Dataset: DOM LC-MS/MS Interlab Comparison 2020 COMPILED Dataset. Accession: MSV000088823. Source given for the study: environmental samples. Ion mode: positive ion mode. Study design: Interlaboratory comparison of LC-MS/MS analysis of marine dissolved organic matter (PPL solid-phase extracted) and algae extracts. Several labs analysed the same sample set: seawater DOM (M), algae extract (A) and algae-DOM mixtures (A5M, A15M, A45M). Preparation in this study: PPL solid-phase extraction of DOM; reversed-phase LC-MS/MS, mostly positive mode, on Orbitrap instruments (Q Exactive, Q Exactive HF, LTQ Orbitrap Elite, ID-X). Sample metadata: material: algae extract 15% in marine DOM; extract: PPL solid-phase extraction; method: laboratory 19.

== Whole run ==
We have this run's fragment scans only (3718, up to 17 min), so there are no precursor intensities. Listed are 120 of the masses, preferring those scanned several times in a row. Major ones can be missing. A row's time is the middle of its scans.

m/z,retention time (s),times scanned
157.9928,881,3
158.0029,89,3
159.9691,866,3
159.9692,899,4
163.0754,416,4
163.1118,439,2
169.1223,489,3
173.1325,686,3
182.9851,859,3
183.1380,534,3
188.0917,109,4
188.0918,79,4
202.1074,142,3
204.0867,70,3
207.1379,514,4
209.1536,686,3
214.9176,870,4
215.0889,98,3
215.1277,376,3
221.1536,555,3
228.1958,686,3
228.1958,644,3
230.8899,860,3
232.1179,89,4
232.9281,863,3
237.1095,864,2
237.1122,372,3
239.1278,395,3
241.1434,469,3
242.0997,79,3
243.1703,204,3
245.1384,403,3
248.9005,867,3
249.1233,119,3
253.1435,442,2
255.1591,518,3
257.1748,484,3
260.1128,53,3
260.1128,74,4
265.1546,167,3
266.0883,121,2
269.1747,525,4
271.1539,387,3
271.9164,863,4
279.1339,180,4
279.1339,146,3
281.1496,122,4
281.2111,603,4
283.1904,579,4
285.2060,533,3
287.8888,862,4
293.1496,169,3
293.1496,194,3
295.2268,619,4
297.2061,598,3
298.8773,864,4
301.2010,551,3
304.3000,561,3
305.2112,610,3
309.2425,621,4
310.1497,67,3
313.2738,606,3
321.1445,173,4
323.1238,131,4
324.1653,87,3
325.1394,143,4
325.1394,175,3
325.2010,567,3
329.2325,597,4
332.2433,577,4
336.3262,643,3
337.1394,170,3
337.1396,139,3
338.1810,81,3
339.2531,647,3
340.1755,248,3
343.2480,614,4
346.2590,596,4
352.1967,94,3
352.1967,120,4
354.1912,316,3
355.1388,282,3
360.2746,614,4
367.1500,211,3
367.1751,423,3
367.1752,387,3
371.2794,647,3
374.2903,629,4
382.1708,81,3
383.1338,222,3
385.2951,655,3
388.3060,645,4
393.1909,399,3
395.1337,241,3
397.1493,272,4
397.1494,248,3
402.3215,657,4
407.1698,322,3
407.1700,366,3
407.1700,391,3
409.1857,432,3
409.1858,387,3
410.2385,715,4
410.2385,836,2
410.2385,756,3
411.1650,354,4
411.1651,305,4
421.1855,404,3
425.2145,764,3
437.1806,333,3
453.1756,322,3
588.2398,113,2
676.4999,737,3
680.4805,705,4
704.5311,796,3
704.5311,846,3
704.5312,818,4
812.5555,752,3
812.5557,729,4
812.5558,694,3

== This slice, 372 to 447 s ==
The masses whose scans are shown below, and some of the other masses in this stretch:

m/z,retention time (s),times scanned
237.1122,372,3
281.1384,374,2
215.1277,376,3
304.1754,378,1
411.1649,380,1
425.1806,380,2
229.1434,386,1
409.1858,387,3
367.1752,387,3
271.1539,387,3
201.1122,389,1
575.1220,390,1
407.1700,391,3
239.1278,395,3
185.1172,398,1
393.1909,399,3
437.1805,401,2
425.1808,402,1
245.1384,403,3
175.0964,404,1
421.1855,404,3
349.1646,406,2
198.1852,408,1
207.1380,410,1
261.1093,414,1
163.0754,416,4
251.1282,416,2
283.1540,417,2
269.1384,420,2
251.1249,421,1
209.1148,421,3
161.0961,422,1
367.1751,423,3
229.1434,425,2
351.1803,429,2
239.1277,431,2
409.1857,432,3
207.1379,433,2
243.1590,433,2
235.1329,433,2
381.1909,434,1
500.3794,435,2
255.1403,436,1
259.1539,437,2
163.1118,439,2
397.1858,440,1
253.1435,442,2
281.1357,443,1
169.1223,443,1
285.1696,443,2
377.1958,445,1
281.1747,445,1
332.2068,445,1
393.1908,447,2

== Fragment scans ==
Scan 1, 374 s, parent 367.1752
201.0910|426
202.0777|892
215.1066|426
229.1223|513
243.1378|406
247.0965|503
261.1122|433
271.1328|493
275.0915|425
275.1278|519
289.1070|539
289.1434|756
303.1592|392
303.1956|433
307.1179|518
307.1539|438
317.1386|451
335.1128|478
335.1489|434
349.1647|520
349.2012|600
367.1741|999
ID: C19H27O7+; most likely C19H26O7 as [M+H]+. No structure assigned.
Ranked candidates for C19H26O7 [M+H]+:
- COC(=O)C1(O)C(=O)C2(CC=C(C)C)CC(O)C(C)(C)OC2=C1C(C)=O 14%
- COC1C2OC(=O)C(C2C(C)C)C2(O)C3OC3C3(CC(=O)C(C)O3)C12C (in silico) 8%
- something else 78%
Peak formulas, by exact mass:
- 201.0910 C13H13O2+
- 215.1066 C14H15O2+
- 229.1223 C15H17O2+
- 243.1378 C16H19O2+
- 247.0965 C14H15O4+
- 261.1122 C15H17O4+
- 271.1328 C17H19O3+
- 275.1278 C16H19O4+
- 289.1070 C16H17O5+
- 289.1434 C17H21O4+
- 303.1592 C18H23O4+
- 307.1179 C16H19O6+
- 307.1539 C17H23O5+
- 317.1386 C18H21O5+
- 335.1489 C18H23O6+
- 349.1647 C19H25O6+
- 367.1741 precursor

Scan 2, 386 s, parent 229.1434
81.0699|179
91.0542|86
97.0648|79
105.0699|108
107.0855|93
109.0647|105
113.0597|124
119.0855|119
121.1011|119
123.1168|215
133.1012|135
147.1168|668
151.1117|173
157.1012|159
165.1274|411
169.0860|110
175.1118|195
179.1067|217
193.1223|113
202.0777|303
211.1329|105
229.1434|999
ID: Likely the lipid FA 12:2;O2 (C12H20O4, [M+H]+).
Peak formulas, by exact mass:
- 81.0699 C6H9+
- 91.0542 C7H7+
- 97.0648 C6H9O+
- 105.0699 C8H9+
- 107.0855 C8H11+
- 109.0647 C7H9O+
- 113.0597 C6H9O2+
- 119.0855 C9H11+
- 123.1168 C9H15+
- 133.1012 C10H13+
- 147.1168 C11H15+
- 151.1117 C10H15O+
- 157.1012 C12H13+
- 165.1274 C11H17O+
- 169.0860 C9H13O3+
- 175.1118 C12H15O+
- 179.1067 C11H15O2+
- 193.1223 C12H17O2+
- 211.1329 C12H19O3+
- 229.1434 precursor

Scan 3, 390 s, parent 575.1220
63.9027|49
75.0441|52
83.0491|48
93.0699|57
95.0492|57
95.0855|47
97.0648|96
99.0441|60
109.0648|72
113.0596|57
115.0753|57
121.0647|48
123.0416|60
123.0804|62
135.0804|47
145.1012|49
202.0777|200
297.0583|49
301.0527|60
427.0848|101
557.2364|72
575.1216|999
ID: Ranked ion formulas (unconfirmed): C21H28NaO17+ 0.15. Fragments with one fitting formula: 145.1012 C11H13+, 135.0804 C9H11O+, 121.0647 C8H9O+, 115.0753 C6H11O2+, 113.0596 C6H9O2+, 109.0648 C7H9O+, 99.0441 C5H7O2+, 97.0648 C6H9O+, 95.0855 C7H11+, 95.0492 C6H7O+, 93.0699 C7H9+, 83.0491 C5H7O+, 75.0441 C3H7O2+.

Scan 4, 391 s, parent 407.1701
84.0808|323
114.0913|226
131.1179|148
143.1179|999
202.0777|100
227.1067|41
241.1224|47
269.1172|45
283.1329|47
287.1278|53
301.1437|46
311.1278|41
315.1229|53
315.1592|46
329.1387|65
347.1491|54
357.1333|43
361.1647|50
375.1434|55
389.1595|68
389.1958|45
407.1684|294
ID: Ranked ion formulas (unconfirmed): C14H27N6O6S+ 0.09. Fragments with one fitting formula: 143.1179 C7H15N2O+, 131.1179 C6H15N2O+, 114.0913 C6H12NO+, 84.0808 C5H10N+. Possible markers: 84.0808 (lysine or pipecolate immonium).

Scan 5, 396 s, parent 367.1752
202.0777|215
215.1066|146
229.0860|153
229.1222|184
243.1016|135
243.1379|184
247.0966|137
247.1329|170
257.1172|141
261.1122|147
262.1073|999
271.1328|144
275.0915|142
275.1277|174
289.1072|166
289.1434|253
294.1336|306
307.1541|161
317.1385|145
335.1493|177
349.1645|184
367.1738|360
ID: C19H27O7+; most likely C19H26O7 as [M+H]+. No structure assigned.
Peak formulas, by exact mass:
- 215.1066 C14H15O2+
- 229.1222 C15H17O2+
- 243.1379 C16H19O2+
- 247.0966 C14H15O4+
- 247.1329 C15H19O3+
- 257.1172 C16H17O3+
- 261.1122 C15H17O4+
- 271.1328 C17H19O3+
- 275.1277 C16H19O4+
- 289.1072 C16H17O5+
- 289.1434 C17H21O4+
- 307.1541 C17H23O5+
- 317.1385 C18H21O5+
- 335.1493 C18H23O6+
- 349.1645 C19H25O6+
- 367.1738 precursor

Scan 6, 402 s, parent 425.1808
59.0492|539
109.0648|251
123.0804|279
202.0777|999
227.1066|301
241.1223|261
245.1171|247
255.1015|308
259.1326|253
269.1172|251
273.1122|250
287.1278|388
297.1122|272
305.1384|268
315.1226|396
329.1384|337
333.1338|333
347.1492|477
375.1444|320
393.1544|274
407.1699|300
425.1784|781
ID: C21H29O9+; most likely C21H28O9 as [M+H]+. No structure assigned.
Peak formulas, by exact mass:
- 59.0492 C3H7O+
- 109.0648 C7H9O+
- 227.1066 C15H15O2+
- 241.1223 C16H17O2+
- 245.1171 C15H17O3+
- 259.1326 C16H19O3+
- 273.1122 C16H17O4+
- 287.1278 C17H19O4+
- 297.1122 C18H17O4+
- 305.1384 C17H21O5+
- 315.1226 C18H19O5+
- 329.1384 C19H21O5+
- 333.1338 C18H21O6+
- 347.1492 C19H23O6+
- 375.1444 C20H23O7+
- 393.1544 C20H25O8+
- 407.1699 C21H27O8+
- 425.1784 precursor

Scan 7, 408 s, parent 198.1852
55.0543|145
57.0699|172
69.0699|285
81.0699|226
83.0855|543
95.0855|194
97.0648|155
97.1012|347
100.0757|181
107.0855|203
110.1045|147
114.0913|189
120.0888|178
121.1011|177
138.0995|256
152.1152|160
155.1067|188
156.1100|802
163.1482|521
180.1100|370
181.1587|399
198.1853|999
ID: The ion is C12H24NO+.
Peak formulas, by exact mass:
- 55.0543 C4H7+
- 57.0699 C4H9+
- 69.0699 C5H9+
- 81.0699 C6H9+
- 83.0855 C6H11+
- 95.0855 C7H11+
- 97.0648 C6H9O+
- 97.1012 C7H13+
- 100.0757 C5H10NO+
- 107.0855 C8H11+
- 114.0913 C6H12NO+
- 163.1482 C12H19+
- 181.1587 C12H21O+
- 198.1853 precursor

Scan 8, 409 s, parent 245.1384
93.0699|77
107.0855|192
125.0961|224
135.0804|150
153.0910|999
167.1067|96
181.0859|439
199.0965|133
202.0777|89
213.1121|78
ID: Tentatively dimethyl 4-oxodecanedioate, COC(=O)CCCCCC(=O)CCC(=O)OC or a related isomer (C12H20O5, [M+H]+).
Ranked candidates for C12H20O5 [M+H]+:
- dimethyl 4-oxodecanedioate, COC(=O)CCCCCC(=O)CCC(=O)OC 38%
- dimethyl 5-oxodecanedioate, COC(=O)CCCCC(=O)CCCC(=O)OC 4%
- dimethyl 2-(3-oxobutyl)hexanedioate, COC(=O)CCCC(CCC(C)=O)C(=O)OC 3%
- something else 55%
Peak formulas, by exact mass:
- 93.0699 C7H9+
- 107.0855 C8H11+
- 125.0961 C8H13O+
- 135.0804 C9H11O+
- 153.0910 C9H13O2+
- 167.1067 C10H15O2+
- 181.0859 C10H13O3+
- 199.0965 C10H15O4+
- 213.1121 C11H17O4+

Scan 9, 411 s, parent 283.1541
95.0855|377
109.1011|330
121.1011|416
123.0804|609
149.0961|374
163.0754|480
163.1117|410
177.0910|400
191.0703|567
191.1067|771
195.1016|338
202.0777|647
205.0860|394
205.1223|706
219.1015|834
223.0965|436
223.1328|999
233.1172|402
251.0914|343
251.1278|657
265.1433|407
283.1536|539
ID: C15H23O5+; most likely C15H22O5 as [M+H]+. No structure assigned.
Peak formulas, by exact mass:
- 95.0855 C7H11+
- 109.1011 C8H13+
- 149.0961 C10H13O+
- 163.0754 C10H11O2+
- 163.1117 C11H15O+
- 177.0910 C11H13O2+
- 191.1067 C12H15O2+
- 195.1016 C11H15O3+
- 205.0860 C12H13O3+
- 205.1223 C13H17O2+
- 219.1015 C13H15O3+
- 223.0965 C12H15O4+
- 223.1328 C13H19O3+
- 233.1172 C14H17O3+
- 251.1278 C14H19O4+
- 265.1433 C15H21O4+
- 283.1536 precursor

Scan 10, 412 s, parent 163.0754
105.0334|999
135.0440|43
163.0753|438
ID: The ion is C10H11O2+. This scan alone may not settle the call.
Peak formulas, by exact mass:
- 105.0334 C7H5O+
- 135.0440 C8H7O2+
- 163.0753 precursor

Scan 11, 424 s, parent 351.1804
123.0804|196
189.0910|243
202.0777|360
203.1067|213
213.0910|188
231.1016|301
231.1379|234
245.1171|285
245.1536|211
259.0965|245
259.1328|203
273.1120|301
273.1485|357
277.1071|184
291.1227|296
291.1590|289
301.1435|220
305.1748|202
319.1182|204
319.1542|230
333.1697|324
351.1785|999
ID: C19H27O6+; most likely C19H26O6 as [M+H]+. No structure assigned. This scan alone may not settle the call.
Peak formulas, by exact mass:
- 189.0910 C12H13O2+
- 203.1067 C13H15O2+
- 231.1016 C14H15O3+
- 231.1379 C15H19O2+
- 245.1171 C15H17O3+
- 245.1536 C16H21O2+
- 259.1328 C16H19O3+
- 273.1120 C16H17O4+
- 273.1485 C17H21O3+
- 277.1071 C15H17O5+
- 291.1227 C16H19O5+
- 291.1590 C17H23O4+
- 301.1435 C18H21O4+
- 305.1748 C18H25O4+
- 319.1542 C18H23O5+
- 333.1697 C19H25O5+
- 351.1785 precursor

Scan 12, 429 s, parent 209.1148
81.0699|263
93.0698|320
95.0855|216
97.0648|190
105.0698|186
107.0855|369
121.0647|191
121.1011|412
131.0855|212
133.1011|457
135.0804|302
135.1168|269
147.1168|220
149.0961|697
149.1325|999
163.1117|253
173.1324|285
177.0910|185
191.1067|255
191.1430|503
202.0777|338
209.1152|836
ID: C10H18NaO3+; most likely C10H18O3 as [M+Na]+. No structure assigned.
Peak formulas, by exact mass:
- 81.0699 C6H9+
- 93.0698 C7H9+
- 95.0855 C7H11+
- 97.0648 C6H9O+
- 105.0698 C8H9+
- 107.0855 C8H11+
- 121.0647 C8H9O+
- 131.0855 C10H11+
- 133.1011 C10H13+
- 135.0804 C9H11O+
- 135.1168 C10H15+
- 149.0961 C10H13O+
- 209.1152 precursor

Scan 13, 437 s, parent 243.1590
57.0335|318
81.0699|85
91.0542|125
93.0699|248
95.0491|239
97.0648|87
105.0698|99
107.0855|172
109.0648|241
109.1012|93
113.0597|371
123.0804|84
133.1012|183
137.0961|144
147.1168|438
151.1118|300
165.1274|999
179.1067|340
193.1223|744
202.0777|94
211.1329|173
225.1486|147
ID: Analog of Methyl jasmonate (CCC=CCC1C(=O)CCC1CC(=O)OC); mass difference +18.0106, +H2O. That gives C13H23O4+. The scaffold is a hypothesis.
Peak formulas, by exact mass:
- 57.0335 C3H5O+
- 81.0699 C6H9+
- 91.0542 C7H7+
- 93.0699 C7H9+
- 95.0491 C6H7O+
- 97.0648 C6H9O+
- 105.0698 C8H9+
- 107.0855 C8H11+
- 109.0648 C7H9O+
- 109.1012 C8H13+
- 113.0597 C6H9O2+
- 133.1012 C10H13+
- 137.0961 C9H13O+
- 147.1168 C11H15+
- 151.1118 C10H15O+
- 165.1274 C11H17O+
- 193.1223 C12H17O2+
- 211.1329 C12H19O3+
- 225.1486 C13H21O3+

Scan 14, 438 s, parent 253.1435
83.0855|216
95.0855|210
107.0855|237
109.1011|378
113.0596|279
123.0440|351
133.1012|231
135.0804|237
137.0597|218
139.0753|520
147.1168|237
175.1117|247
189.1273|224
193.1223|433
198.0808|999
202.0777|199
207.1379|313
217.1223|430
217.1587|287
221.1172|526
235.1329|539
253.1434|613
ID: C14H21O4+; most likely C14H20O4 as [M+H]+. No structure assigned.
Peak formulas, by exact mass:
- 83.0855 C6H11+
- 95.0855 C7H11+
- 107.0855 C8H11+
- 109.1011 C8H13+
- 113.0596 C6H9O2+
- 123.0440 C7H7O2+
- 133.1012 C10H13+
- 135.0804 C9H11O+
- 137.0597 C8H9O2+
- 139.0753 C8H11O2+
- 147.1168 C11H15+
- 175.1117 C12H15O+
- 189.1273 C13H17O+
- 193.1223 C12H17O2+
- 207.1379 C13H19O2+
- 217.1223 C14H17O2+
- 221.1172 C13H17O3+
- 235.1329 C14H19O3+
- 253.1434 precursor

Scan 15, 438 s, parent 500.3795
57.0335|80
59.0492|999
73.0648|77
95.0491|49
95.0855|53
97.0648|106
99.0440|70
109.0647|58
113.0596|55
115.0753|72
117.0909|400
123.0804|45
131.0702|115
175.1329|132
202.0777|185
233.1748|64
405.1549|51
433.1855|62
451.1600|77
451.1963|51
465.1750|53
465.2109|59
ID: Likely PPG (8), CC(O)COC(C)COC(C)COC(C)COC(C)COC(C)COC(C)COC(C)CO (C24H50O9, [M+NH4]+). Class: Organooxygen compounds.
Ranked candidates for C24H50O9 [M+NH4]+:
- PPG (8), CC(O)COC(C)COC(C)COC(C)COC(C)COC(C)COC(C)COC(C)CO 83%
- something else 17%
Peak formulas, by exact mass:
- 57.0335 C3H5O+
- 59.0492 C3H7O+
- 73.0648 C4H9O+
- 95.0491 C6H7O+
- 95.0855 C7H11+
- 97.0648 C6H9O+
- 99.0440 C5H7O2+
- 109.0647 C7H9O+
- 113.0596 C6H9O2+
- 115.0753 C6H11O2+
- 117.0909 C6H13O2+
- 131.0702 C6H11O3+
- 175.1329 C9H19O3+
- 233.1748 C12H25O4+

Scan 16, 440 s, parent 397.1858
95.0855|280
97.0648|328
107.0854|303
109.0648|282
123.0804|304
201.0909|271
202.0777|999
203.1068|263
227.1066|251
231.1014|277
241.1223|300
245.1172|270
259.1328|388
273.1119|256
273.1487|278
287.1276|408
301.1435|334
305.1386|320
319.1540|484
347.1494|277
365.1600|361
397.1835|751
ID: C20H29O8+; most likely C20H28O8 as [M+H]+. No structure assigned.
Peak formulas, by exact mass:
- 95.0855 C7H11+
- 97.0648 C6H9O+
- 107.0854 C8H11+
- 109.0648 C7H9O+
- 201.0909 C13H13O2+
- 203.1068 C13H15O2+
- 231.1014 C14H15O3+
- 245.1172 C15H17O3+
- 259.1328 C16H19O3+
- 273.1487 C17H21O3+
- 287.1276 C17H19O4+
- 301.1435 C18H21O4+
- 305.1386 C17H21O5+
- 319.1540 C18H23O5+
- 347.1494 C19H23O6+
- 365.1600 C19H25O7+
- 397.1835 precursor

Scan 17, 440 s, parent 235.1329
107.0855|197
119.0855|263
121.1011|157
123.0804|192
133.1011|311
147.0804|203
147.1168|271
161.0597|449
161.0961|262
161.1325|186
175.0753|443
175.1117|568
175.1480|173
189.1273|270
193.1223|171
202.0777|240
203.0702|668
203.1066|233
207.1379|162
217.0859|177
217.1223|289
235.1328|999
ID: The ion is C14H19O3+.
Peak formulas, by exact mass:
- 107.0855 C8H11+
- 119.0855 C9H11+
- 133.1011 C10H13+
- 147.0804 C10H11O+
- 147.1168 C11H15+
- 161.0597 C10H9O2+
- 161.0961 C11H13O+
- 161.1325 C12H17+
- 175.0753 C11H11O2+
- 175.1117 C12H15O+
- 189.1273 C13H17O+
- 193.1223 C12H17O2+
- 203.1066 C13H15O2+
- 207.1379 C13H19O2+
- 217.1223 C14H17O2+
- 235.1328 precursor

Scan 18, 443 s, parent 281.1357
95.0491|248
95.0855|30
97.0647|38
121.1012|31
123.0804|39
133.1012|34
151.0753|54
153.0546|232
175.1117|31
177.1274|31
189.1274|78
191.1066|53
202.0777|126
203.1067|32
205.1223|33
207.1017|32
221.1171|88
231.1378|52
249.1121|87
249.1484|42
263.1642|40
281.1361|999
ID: The ion is C13H22NaO5+. This ion alone may not settle the call.
Peak formulas, by exact mass:
- 95.0491 C6H7O+
- 95.0855 C7H11+
- 97.0647 C6H9O+
- 133.1012 C10H13+
- 151.0753 C9H11O2+
- 153.0546 C8H9O3+
- 175.1117 C12H15O+
- 177.1274 C12H17O+
- 189.1274 C13H17O+
- 191.1066 C12H15O2+
- 203.1067 C13H15O2+
- 205.1223 C13H17O2+
- 207.1017 C12H15O3+
- 221.1171 C13H17O3+
- 281.1361 precursor

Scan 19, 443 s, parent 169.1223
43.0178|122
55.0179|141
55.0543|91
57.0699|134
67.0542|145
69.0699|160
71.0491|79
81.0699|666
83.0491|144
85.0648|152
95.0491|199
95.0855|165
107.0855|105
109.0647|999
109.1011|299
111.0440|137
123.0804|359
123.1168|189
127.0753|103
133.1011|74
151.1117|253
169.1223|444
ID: The ion is C10H17O2+.
Peak formulas, by exact mass:
- 43.0178 C2H3O+
- 55.0179 C3H3O+
- 55.0543 C4H7+
- 57.0699 C4H9+
- 67.0542 C5H7+
- 69.0699 C5H9+
- 71.0491 C4H7O+
- 81.0699 C6H9+
- 83.0491 C5H7O+
- 85.0648 C5H9O+
- 95.0491 C6H7O+
- 95.0855 C7H11+
- 107.0855 C8H11+
- 109.0647 C7H9O+
- 109.1011 C8H13+
- 111.0440 C6H7O2+
- 123.1168 C9H15+
- 127.0753 C7H11O2+
- 133.1011 C10H13+
- 151.1117 C10H15O+
- 169.1223 precursor

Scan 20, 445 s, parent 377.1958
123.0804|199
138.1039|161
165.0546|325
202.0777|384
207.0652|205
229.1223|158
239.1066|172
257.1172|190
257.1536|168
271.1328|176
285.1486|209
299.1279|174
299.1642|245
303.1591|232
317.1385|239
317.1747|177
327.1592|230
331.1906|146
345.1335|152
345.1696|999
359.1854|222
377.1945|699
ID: C21H29O6+; most likely C21H28O6 as [M+H]+. No structure assigned.
Peak formulas, by exact mass:
- 165.0546 C9H9O3+
- 207.0652 C11H11O4+
- 229.1223 C15H17O2+
- 257.1172 C16H17O3+
- 257.1536 C17H21O2+
- 271.1328 C17H19O3+
- 285.1486 C18H21O3+
- 299.1279 C18H19O4+
- 299.1642 C19H23O3+
- 303.1591 C18H23O4+
- 317.1385 C18H21O5+
- 317.1747 C19H25O4+
- 327.1592 C20H23O4+
- 331.1906 C20H27O4+
- 345.1696 C20H25O5+
- 359.1854 C21H27O5+
- 377.1945 precursor

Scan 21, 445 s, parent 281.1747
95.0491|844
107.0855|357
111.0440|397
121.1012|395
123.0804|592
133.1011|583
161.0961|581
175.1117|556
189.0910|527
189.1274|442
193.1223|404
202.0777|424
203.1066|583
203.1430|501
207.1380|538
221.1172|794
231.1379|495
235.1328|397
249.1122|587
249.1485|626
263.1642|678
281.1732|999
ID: The ion is C16H25O4+.
Peak formulas, by exact mass:
- 95.0491 C6H7O+
- 107.0855 C8H11+
- 111.0440 C6H7O2+
- 133.1011 C10H13+
- 161.0961 C11H13O+
- 175.1117 C12H15O+
- 189.1274 C13H17O+
- 193.1223 C12H17O2+
- 203.1066 C13H15O2+
- 203.1430 C14H19O+
- 207.1380 C13H19O2+
- 221.1172 C13H17O3+
- 231.1379 C15H19O2+
- 235.1328 C14H19O3+
- 249.1485 C15H21O3+
- 263.1642 C16H23O3+
- 281.1732 precursor

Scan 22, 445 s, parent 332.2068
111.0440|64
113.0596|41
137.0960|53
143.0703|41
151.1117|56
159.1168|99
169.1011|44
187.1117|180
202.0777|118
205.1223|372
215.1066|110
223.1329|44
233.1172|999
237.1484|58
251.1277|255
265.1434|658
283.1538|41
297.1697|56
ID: C16H30NO6+; most likely C16H26O6 as [M+NH4]+. No structure assigned.
Peak formulas, by exact mass:
- 111.0440 C6H7O2+
- 113.0596 C6H9O2+
- 137.0960 C9H13O+
- 143.0703 C7H11O3+
- 151.1117 C10H15O+
- 159.1168 C12H15+
- 169.1011 C13H13+
- 187.1117 C13H15O+
- 205.1223 C13H17O2+
- 215.1066 C14H15O2+
- 223.1329 C13H19O3+
- 233.1172 C14H17O3+
- 237.1484 C14H21O3+
- 251.1277 C14H19O4+
- 265.1434 C15H21O4+
- 283.1538 C15H23O5+
- 297.1697 C16H25O5+

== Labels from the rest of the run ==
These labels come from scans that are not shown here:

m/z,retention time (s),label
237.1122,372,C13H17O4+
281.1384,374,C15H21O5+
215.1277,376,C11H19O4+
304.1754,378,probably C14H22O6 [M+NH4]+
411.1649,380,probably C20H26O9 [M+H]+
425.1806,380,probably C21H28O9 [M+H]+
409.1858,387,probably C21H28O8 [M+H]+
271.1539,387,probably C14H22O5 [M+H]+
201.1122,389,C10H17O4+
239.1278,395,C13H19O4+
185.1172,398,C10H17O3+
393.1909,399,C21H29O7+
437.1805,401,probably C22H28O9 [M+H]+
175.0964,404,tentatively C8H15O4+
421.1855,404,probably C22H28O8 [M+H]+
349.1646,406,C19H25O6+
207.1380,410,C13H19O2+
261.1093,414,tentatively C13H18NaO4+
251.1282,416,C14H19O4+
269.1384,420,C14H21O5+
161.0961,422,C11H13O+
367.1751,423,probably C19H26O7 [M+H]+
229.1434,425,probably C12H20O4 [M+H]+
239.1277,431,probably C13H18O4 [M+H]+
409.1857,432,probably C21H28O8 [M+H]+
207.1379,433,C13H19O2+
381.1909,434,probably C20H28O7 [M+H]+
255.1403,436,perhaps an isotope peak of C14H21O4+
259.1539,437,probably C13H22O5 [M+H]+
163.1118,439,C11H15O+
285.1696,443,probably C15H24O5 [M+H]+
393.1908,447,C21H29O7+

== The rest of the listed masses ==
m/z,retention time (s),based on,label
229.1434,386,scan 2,"likely FA 12:2;O2, C12H20O4 [M+H]+"
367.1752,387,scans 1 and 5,probably C19H26O7 [M+H]+
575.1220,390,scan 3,no label
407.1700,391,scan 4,no label
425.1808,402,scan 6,probably C21H28O9 [M+H]+
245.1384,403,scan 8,"tentatively dimethyl 4-oxodecanedioate or an isomer, C12H20O5 [M+H]+"
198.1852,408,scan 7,C12H24NO+
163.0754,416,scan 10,probably C10H11O2+
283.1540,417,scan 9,probably C15H22O5 [M+H]+
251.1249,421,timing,probably [M+Na]+ of the molecule that gives 229.1434 (C12H20O4)
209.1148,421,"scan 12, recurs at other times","probably C10H18O3 [M+Na]+ (perhaps background, or a peak's tail)"
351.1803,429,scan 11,probably C19H26O6 [M+H]+
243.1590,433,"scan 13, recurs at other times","C13H23O4+ (perhaps background, or a peak's tail)"
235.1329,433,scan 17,C14H19O3+
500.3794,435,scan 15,"likely PPG (8), C24H50O9 [M+NH4]+, usually a lab contaminant"
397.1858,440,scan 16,probably C20H28O8 [M+H]+
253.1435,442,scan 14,probably C14H20O4 [M+H]+
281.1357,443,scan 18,probably C13H22NaO5+
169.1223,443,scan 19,C10H17O2+
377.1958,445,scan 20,probably C21H28O6 [M+H]+
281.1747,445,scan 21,C16H25O4+
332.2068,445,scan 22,probably C16H26O6 [M+NH4]+

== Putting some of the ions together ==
- At 425 s, 2 masses probably come from one molecule, C12H20O4: 229.1434 [M+H]+ and 251.1249 [M+Na]+.